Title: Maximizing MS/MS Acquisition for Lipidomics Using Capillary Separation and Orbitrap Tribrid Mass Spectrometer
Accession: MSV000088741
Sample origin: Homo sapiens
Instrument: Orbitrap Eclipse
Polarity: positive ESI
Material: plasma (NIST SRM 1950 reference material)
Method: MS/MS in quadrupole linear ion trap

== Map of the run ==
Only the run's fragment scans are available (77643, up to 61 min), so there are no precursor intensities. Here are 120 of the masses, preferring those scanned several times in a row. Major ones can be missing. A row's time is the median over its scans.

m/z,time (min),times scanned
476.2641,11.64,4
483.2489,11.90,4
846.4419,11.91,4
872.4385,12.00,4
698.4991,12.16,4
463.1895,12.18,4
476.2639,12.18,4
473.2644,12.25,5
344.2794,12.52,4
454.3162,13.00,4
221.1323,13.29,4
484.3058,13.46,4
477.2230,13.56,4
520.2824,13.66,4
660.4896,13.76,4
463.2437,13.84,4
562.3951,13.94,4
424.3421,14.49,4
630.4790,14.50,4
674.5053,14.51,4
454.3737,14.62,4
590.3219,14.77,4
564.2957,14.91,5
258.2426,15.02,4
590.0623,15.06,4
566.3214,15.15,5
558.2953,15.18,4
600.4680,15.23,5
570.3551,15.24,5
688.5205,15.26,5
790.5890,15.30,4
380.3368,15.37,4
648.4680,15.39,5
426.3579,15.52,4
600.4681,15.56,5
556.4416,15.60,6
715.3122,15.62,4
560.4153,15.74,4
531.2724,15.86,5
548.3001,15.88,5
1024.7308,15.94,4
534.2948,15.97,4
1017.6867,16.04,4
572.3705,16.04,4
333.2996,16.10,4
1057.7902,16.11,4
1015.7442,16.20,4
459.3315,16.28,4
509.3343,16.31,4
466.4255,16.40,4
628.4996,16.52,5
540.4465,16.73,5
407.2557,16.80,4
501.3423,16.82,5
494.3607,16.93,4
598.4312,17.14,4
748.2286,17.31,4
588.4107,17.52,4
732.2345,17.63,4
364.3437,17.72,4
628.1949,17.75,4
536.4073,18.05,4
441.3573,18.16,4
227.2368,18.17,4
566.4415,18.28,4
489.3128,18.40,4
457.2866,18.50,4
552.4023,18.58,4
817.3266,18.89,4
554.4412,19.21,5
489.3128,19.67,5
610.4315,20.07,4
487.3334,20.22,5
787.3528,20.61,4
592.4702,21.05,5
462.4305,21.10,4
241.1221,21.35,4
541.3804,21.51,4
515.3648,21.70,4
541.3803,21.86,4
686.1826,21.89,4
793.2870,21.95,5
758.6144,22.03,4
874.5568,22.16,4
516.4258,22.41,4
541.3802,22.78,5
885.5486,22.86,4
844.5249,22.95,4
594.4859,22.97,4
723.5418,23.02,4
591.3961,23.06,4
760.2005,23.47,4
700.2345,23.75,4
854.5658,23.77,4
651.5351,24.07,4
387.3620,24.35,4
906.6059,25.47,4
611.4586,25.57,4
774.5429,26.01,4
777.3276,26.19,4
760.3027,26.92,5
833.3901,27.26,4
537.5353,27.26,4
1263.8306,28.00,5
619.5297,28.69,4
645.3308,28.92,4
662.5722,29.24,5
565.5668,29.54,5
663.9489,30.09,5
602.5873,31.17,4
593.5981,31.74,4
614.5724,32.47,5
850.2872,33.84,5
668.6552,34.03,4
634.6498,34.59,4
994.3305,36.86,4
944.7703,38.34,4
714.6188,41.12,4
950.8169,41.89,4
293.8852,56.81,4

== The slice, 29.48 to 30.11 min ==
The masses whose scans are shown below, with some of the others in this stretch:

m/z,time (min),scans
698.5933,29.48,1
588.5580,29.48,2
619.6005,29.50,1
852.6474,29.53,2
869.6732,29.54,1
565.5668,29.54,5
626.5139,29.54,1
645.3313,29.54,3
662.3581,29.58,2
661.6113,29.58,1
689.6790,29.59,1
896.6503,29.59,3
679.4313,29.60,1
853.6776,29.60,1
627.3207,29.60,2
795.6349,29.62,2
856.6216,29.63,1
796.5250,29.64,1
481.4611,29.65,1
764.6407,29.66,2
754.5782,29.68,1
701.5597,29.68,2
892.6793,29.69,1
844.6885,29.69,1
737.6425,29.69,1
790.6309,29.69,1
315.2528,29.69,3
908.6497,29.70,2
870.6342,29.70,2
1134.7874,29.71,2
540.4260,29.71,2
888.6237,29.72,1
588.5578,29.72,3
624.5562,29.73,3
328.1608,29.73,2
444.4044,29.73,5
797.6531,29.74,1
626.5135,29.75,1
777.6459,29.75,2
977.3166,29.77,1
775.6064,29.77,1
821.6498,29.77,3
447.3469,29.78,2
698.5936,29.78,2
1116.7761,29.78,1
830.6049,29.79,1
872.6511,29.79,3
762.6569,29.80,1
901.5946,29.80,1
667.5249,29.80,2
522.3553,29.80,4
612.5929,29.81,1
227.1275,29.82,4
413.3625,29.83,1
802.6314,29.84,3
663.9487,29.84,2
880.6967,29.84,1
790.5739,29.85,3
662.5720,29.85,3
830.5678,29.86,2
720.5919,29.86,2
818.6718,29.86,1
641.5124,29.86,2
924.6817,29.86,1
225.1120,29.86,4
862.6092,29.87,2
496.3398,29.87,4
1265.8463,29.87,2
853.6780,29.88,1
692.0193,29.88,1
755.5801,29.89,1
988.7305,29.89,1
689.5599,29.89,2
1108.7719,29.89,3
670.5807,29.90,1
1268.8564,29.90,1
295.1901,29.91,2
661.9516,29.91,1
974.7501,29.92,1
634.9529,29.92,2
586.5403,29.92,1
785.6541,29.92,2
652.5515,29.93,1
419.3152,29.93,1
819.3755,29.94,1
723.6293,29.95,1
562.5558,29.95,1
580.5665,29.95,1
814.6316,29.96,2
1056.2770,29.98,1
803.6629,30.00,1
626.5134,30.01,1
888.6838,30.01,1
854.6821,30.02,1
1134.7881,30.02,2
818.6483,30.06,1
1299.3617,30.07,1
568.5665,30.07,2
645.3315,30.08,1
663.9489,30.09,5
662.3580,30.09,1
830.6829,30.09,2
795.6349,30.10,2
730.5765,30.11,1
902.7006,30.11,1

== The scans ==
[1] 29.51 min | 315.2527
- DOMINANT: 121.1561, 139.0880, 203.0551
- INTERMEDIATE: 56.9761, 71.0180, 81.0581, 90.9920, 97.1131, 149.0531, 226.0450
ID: Composition C18H35O4+; not identified further. A better scan would help confirm this. Much of the strong signal is not assigned to this ion.

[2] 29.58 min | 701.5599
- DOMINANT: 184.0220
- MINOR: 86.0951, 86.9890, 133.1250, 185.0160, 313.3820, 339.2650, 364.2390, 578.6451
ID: Best ion formula, uncertain: C39H78N2O6P+. A better scan would help confirm this. Much of the strong signal is not assigned to this ion.

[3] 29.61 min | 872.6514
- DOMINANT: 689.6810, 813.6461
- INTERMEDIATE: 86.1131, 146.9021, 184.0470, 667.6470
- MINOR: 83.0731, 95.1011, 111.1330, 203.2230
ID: Ion C50H92NNaO7P+, likely [M+Na]+ of C50H92NO7P; structure open. Class: Glycerophospholipids. A better scan would help confirm this.
Peak assignments:
  m/z 813.6461 C49H91NaO5P+ (loss of CHNO2)

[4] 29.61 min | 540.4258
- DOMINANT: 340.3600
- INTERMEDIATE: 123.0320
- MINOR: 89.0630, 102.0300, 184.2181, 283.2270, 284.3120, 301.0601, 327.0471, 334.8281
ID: Best ion formula, uncertain: C31H58NO6+.

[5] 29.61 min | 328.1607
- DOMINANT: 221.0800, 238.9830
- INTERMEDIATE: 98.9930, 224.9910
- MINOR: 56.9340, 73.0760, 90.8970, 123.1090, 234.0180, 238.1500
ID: No confident match or formula.

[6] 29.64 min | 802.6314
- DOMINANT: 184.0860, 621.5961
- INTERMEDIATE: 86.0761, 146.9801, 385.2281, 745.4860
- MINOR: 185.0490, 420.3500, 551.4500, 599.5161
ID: Composition C45H89NO8P+; not identified further. Class: Glycerophospholipids. A better scan would help confirm this.
Peak assignments:
  m/z 599.5161 C36H72O4P+
  m/z 621.5961 C44H77O+

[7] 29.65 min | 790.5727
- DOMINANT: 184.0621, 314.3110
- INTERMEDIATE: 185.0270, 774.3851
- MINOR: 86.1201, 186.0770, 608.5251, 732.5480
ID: Best ion formula, uncertain: C46H81NO7P+. A better scan would help confirm this.

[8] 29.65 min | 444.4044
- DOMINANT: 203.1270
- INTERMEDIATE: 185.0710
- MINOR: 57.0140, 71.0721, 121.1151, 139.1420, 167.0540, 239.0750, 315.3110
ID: Best ion formula, uncertain: C26H54NO4+. A better scan would help confirm this.
Peak assignments:
  m/z 203.1270 C10H19O4+

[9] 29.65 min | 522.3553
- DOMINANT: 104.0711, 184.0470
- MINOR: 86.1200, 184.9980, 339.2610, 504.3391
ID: Composition C26H53NO7P+; not identified further. A better scan would help confirm this.

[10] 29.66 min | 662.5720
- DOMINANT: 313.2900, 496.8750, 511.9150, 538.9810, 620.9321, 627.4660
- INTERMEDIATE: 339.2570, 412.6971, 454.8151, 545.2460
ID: Best ion formula, uncertain: C41H76NO5+. Much of the strong signal is not assigned to this ion.

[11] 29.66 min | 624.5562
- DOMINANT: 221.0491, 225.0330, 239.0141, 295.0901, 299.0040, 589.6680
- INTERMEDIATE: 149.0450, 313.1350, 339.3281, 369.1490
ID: Best ion formula, uncertain: C38H74NO5+. A better scan would help confirm this.

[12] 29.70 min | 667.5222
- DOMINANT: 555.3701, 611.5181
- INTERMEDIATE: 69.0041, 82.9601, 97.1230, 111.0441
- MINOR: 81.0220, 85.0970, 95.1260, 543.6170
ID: Unassigned.

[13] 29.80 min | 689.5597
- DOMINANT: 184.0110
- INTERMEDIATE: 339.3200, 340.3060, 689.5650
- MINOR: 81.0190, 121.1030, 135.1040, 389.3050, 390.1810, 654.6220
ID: Best ion formula, uncertain: C38H78N2O6P+.

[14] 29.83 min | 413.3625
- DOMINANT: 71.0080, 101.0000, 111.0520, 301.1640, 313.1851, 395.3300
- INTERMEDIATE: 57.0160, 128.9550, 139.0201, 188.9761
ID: Not annotated.

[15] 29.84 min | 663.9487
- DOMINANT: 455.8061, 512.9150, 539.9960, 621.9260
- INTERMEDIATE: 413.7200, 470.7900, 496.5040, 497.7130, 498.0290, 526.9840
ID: Reads as inorganic or metal-containing ion.

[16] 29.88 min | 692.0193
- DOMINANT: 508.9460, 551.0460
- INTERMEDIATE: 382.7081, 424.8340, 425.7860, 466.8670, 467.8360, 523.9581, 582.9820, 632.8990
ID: Reads as inorganic or metal-containing ion.

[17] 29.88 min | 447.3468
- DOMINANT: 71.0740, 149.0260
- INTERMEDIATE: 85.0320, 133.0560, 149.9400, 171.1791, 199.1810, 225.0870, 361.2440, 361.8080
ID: Best ion formula, uncertain: C28H47O4+. Much of the strong signal is not assigned to this ion.

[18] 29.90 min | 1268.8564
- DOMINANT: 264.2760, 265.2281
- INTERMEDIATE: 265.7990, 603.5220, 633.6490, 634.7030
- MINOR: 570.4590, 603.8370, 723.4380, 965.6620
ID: Best ion formula, uncertain: C64H115N11NaO13+. Much of the strong signal is not assigned to this ion.

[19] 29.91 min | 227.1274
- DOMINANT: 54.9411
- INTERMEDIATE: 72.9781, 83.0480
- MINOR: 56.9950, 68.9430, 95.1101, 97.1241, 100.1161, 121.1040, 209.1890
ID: Best ion formula, uncertain: C12H19O4+. A better scan would help confirm this. Much of the strong signal is not assigned to this ion.

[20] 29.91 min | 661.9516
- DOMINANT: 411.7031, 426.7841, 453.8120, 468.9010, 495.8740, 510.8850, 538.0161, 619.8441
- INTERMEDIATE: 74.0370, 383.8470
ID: Reads as inorganic or metal-containing ion.

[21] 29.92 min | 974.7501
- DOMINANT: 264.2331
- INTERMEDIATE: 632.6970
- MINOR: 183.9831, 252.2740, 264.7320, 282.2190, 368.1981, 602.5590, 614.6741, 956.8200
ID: Best ion formula, uncertain: C54H104NO13+. A better scan would help confirm this.

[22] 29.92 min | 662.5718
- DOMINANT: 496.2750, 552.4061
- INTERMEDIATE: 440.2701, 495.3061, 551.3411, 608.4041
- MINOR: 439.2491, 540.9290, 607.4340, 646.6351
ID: Composition C41H76NO5+; not identified further. A better scan would help confirm this. Much of the strong signal is not assigned to this ion.

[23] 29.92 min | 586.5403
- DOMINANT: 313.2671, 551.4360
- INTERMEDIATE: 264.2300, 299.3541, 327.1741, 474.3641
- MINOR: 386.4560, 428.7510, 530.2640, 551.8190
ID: Best ion formula, uncertain: C35H72NO5+. Much of the strong signal is not assigned to this ion.

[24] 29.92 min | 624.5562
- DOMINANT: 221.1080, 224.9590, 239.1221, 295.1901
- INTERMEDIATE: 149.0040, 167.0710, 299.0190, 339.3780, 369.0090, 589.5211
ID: Best ion formula, uncertain: C38H74NO5+. A better scan would help confirm this. Much of the strong signal is not assigned to this ion.

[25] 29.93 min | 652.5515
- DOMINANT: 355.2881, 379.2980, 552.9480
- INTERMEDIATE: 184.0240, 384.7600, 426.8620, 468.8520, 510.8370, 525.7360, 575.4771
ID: Best ion formula, uncertain: C39H74NO6+. Much of the strong signal is not assigned to this ion.

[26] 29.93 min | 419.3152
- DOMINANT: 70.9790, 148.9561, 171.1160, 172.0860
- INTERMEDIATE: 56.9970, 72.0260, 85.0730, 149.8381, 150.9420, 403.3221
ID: Best ion formula, uncertain: C26H43O4+. Much of the strong signal is not assigned to this ion.

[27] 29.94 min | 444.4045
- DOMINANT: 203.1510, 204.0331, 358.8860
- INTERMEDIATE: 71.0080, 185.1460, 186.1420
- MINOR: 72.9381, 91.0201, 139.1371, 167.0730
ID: Best ion formula, uncertain: C26H54NO4+. Much of the strong signal is not assigned to this ion.

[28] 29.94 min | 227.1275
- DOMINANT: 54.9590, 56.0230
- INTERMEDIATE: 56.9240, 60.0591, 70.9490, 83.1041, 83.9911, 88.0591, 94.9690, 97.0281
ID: Composition C12H19O4+; not identified further. A better scan would help confirm this. Much of the strong signal is not assigned to this ion.

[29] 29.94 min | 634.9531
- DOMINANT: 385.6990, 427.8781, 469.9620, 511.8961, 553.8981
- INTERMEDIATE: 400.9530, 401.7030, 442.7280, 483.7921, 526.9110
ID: Reads as inorganic or metal-containing ion.

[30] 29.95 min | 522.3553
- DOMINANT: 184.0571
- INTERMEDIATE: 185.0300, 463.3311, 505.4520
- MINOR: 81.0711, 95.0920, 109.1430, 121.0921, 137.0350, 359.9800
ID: Best ion formula, uncertain: C26H53NO7P+.

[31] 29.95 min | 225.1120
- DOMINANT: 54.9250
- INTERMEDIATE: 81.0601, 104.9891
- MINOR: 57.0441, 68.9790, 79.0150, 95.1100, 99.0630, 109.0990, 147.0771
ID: Composition C12H17O4+; not identified further. A better scan would help confirm this. Much of the strong signal is not assigned to this ion.

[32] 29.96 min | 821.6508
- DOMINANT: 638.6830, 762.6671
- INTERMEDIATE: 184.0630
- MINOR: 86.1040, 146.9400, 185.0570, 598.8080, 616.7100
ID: Probably SM 41:2;O2, C46H91N2O6P, as [M+Na]+. A better scan would help confirm this.
Peak assignments:
  m/z 184.0630 C11H8N2O+•

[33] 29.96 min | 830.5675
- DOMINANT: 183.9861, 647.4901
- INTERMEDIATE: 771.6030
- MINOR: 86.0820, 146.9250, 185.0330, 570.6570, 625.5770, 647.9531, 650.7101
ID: Best ion formula, uncertain: C46H82NNaO8P+.

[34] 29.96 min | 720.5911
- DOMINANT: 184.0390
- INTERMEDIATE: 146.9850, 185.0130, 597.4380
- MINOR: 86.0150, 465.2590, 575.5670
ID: Best ion formula, uncertain: C40H83NO7P+.

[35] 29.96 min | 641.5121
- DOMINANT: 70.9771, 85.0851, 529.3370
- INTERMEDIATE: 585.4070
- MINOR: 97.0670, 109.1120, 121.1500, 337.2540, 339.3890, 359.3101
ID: Composition C39H70NaO5+; not identified further. Another ion of the same compound would help confirm this.

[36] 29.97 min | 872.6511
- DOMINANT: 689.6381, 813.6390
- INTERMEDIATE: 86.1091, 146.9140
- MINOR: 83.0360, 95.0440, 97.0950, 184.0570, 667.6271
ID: Ion C50H92NNaO7P+, likely [M+Na]+ of C50H92NO7P; structure open. Class: Glycerophospholipids. A better scan would help confirm this.
Peak assignments:
  m/z 184.0570 C6H11NNaO4+
  m/z 689.6381 C43H86NaO4+
  m/z 813.6390 C50H88NO5P+•

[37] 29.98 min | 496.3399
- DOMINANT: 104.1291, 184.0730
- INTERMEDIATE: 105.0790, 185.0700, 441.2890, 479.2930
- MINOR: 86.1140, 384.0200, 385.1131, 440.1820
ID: Composition C24H51NO7P+; not identified further.

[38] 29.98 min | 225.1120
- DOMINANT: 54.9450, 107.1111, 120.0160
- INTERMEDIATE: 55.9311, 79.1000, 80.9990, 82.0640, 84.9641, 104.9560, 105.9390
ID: Composition C12H17O4+; not identified further. A better scan would help confirm this. Much of the strong signal is not assigned to this ion.

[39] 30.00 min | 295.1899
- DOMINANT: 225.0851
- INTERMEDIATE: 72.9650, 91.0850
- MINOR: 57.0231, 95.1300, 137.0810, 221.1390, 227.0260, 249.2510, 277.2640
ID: Reads as siloxane background ion. A better scan would help confirm this.

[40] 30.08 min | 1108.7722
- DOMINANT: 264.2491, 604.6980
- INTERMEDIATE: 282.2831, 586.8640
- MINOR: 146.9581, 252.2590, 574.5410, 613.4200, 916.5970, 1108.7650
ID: Best ion formula, uncertain: C58H110NO18+. A better scan would help confirm this. Much of the strong signal is not assigned to this ion.

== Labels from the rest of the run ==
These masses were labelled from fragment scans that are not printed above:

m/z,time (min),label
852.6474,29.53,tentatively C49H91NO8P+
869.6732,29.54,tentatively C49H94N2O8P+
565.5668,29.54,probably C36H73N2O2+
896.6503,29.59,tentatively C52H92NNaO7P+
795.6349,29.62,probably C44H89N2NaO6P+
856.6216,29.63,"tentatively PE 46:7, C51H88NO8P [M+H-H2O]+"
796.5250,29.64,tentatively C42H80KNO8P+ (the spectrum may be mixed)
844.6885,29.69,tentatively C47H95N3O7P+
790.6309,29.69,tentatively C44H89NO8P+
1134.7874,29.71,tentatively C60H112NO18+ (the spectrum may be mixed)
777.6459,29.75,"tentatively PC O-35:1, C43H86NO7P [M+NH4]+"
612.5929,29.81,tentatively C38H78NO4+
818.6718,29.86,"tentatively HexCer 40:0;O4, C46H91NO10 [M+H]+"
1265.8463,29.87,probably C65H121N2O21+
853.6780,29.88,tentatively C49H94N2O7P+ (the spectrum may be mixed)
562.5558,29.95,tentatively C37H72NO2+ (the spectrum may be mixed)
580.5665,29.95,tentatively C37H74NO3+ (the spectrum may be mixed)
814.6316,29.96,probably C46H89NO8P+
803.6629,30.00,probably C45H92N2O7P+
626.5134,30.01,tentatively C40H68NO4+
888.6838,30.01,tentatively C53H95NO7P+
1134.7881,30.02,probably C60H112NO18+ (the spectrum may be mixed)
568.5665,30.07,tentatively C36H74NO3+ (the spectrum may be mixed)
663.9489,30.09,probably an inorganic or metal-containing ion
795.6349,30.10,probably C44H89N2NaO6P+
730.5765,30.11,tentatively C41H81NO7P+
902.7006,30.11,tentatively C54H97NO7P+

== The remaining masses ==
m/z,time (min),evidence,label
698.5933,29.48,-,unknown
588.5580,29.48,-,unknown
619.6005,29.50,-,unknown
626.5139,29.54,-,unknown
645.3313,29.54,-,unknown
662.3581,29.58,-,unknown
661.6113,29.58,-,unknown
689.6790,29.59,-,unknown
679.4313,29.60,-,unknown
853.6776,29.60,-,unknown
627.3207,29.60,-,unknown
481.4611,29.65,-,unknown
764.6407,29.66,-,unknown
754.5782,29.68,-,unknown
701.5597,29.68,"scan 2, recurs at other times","tentatively C39H78N2O6P+ (the spectrum may be mixed) (perhaps background, or a peak's tail)"
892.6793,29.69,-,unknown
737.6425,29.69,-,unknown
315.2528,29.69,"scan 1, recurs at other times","probably C18H35O4+ (the spectrum may be mixed) (perhaps background, or a peak's tail)"
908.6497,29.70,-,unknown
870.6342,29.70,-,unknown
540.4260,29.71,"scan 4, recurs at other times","tentatively C31H58NO6+ (perhaps background, or a peak's tail)"
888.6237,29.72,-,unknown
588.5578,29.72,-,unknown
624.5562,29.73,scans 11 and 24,tentatively C38H74NO5+
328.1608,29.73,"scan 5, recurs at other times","unknown (perhaps background, or a peak's tail)"
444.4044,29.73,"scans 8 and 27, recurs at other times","tentatively C26H54NO4+ (perhaps background, or a peak's tail)"
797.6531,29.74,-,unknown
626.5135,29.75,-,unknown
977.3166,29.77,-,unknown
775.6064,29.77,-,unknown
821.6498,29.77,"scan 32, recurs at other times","likely SM 41:2;O2, C46H91N2O6P [M+Na]+ (perhaps background, or a peak's tail)"
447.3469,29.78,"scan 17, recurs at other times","tentatively C28H47O4+ (the spectrum may be mixed) (perhaps background, or a peak's tail)"
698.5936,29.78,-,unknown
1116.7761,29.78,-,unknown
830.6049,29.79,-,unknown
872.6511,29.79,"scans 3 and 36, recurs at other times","probably C50H92NO7P [M+Na]+ (perhaps background, or a peak's tail)"
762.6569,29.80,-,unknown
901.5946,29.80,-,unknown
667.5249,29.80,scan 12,unknown
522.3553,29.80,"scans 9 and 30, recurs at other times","probably C26H53NO7P+ (perhaps background, or a peak's tail)"
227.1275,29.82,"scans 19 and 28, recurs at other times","tentatively C12H19O4+ (the spectrum may be mixed) (perhaps background, or a peak's tail)"
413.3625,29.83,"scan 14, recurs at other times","unknown (perhaps background, or a peak's tail)"
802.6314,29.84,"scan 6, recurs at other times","probably C45H89NO8P+ (perhaps background, or a peak's tail)"
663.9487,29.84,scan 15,probably an inorganic or metal-containing ion
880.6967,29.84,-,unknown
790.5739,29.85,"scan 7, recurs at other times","tentatively C46H81NO7P+ (perhaps background, or a peak's tail)"
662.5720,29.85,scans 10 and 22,tentatively C41H76NO5+ (the spectrum may be mixed)
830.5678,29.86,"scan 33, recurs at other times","tentatively C46H82NNaO8P+ (perhaps background, or a peak's tail)"
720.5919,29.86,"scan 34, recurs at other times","tentatively C40H83NO7P+ (perhaps background, or a peak's tail)"
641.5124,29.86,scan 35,probably C39H70NaO5+
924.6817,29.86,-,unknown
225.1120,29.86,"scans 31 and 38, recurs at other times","probably C12H17O4+ (the spectrum may be mixed) (perhaps background, or a peak's tail)"
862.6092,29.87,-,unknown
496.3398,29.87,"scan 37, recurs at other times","probably C24H51NO7P+ (perhaps background, or a peak's tail)"
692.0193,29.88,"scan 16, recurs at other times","probably an inorganic or metal-containing ion (perhaps background, or a peak's tail)"
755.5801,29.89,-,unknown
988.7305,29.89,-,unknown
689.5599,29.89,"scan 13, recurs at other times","tentatively C38H78N2O6P+ (perhaps background, or a peak's tail)"
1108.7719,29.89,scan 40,tentatively C58H110NO18+ (the spectrum may be mixed)
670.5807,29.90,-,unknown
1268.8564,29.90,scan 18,tentatively C64H115N11NaO13+ (the spectrum may be mixed)
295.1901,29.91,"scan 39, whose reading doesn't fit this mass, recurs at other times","unknown (perhaps background, or a peak's tail)"
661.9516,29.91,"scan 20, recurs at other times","probably an inorganic or metal-containing ion (perhaps background, or a peak's tail)"
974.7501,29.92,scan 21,tentatively C54H104NO13+
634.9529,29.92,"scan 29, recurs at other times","probably an inorganic or metal-containing ion (perhaps background, or a peak's tail)"
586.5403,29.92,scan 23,tentatively C35H72NO5+ (the spectrum may be mixed)
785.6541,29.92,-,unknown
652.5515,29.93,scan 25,tentatively C39H74NO6+ (the spectrum may be mixed)
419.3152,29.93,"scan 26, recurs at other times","tentatively C26H43O4+ (the spectrum may be mixed) (perhaps background, or a peak's tail)"
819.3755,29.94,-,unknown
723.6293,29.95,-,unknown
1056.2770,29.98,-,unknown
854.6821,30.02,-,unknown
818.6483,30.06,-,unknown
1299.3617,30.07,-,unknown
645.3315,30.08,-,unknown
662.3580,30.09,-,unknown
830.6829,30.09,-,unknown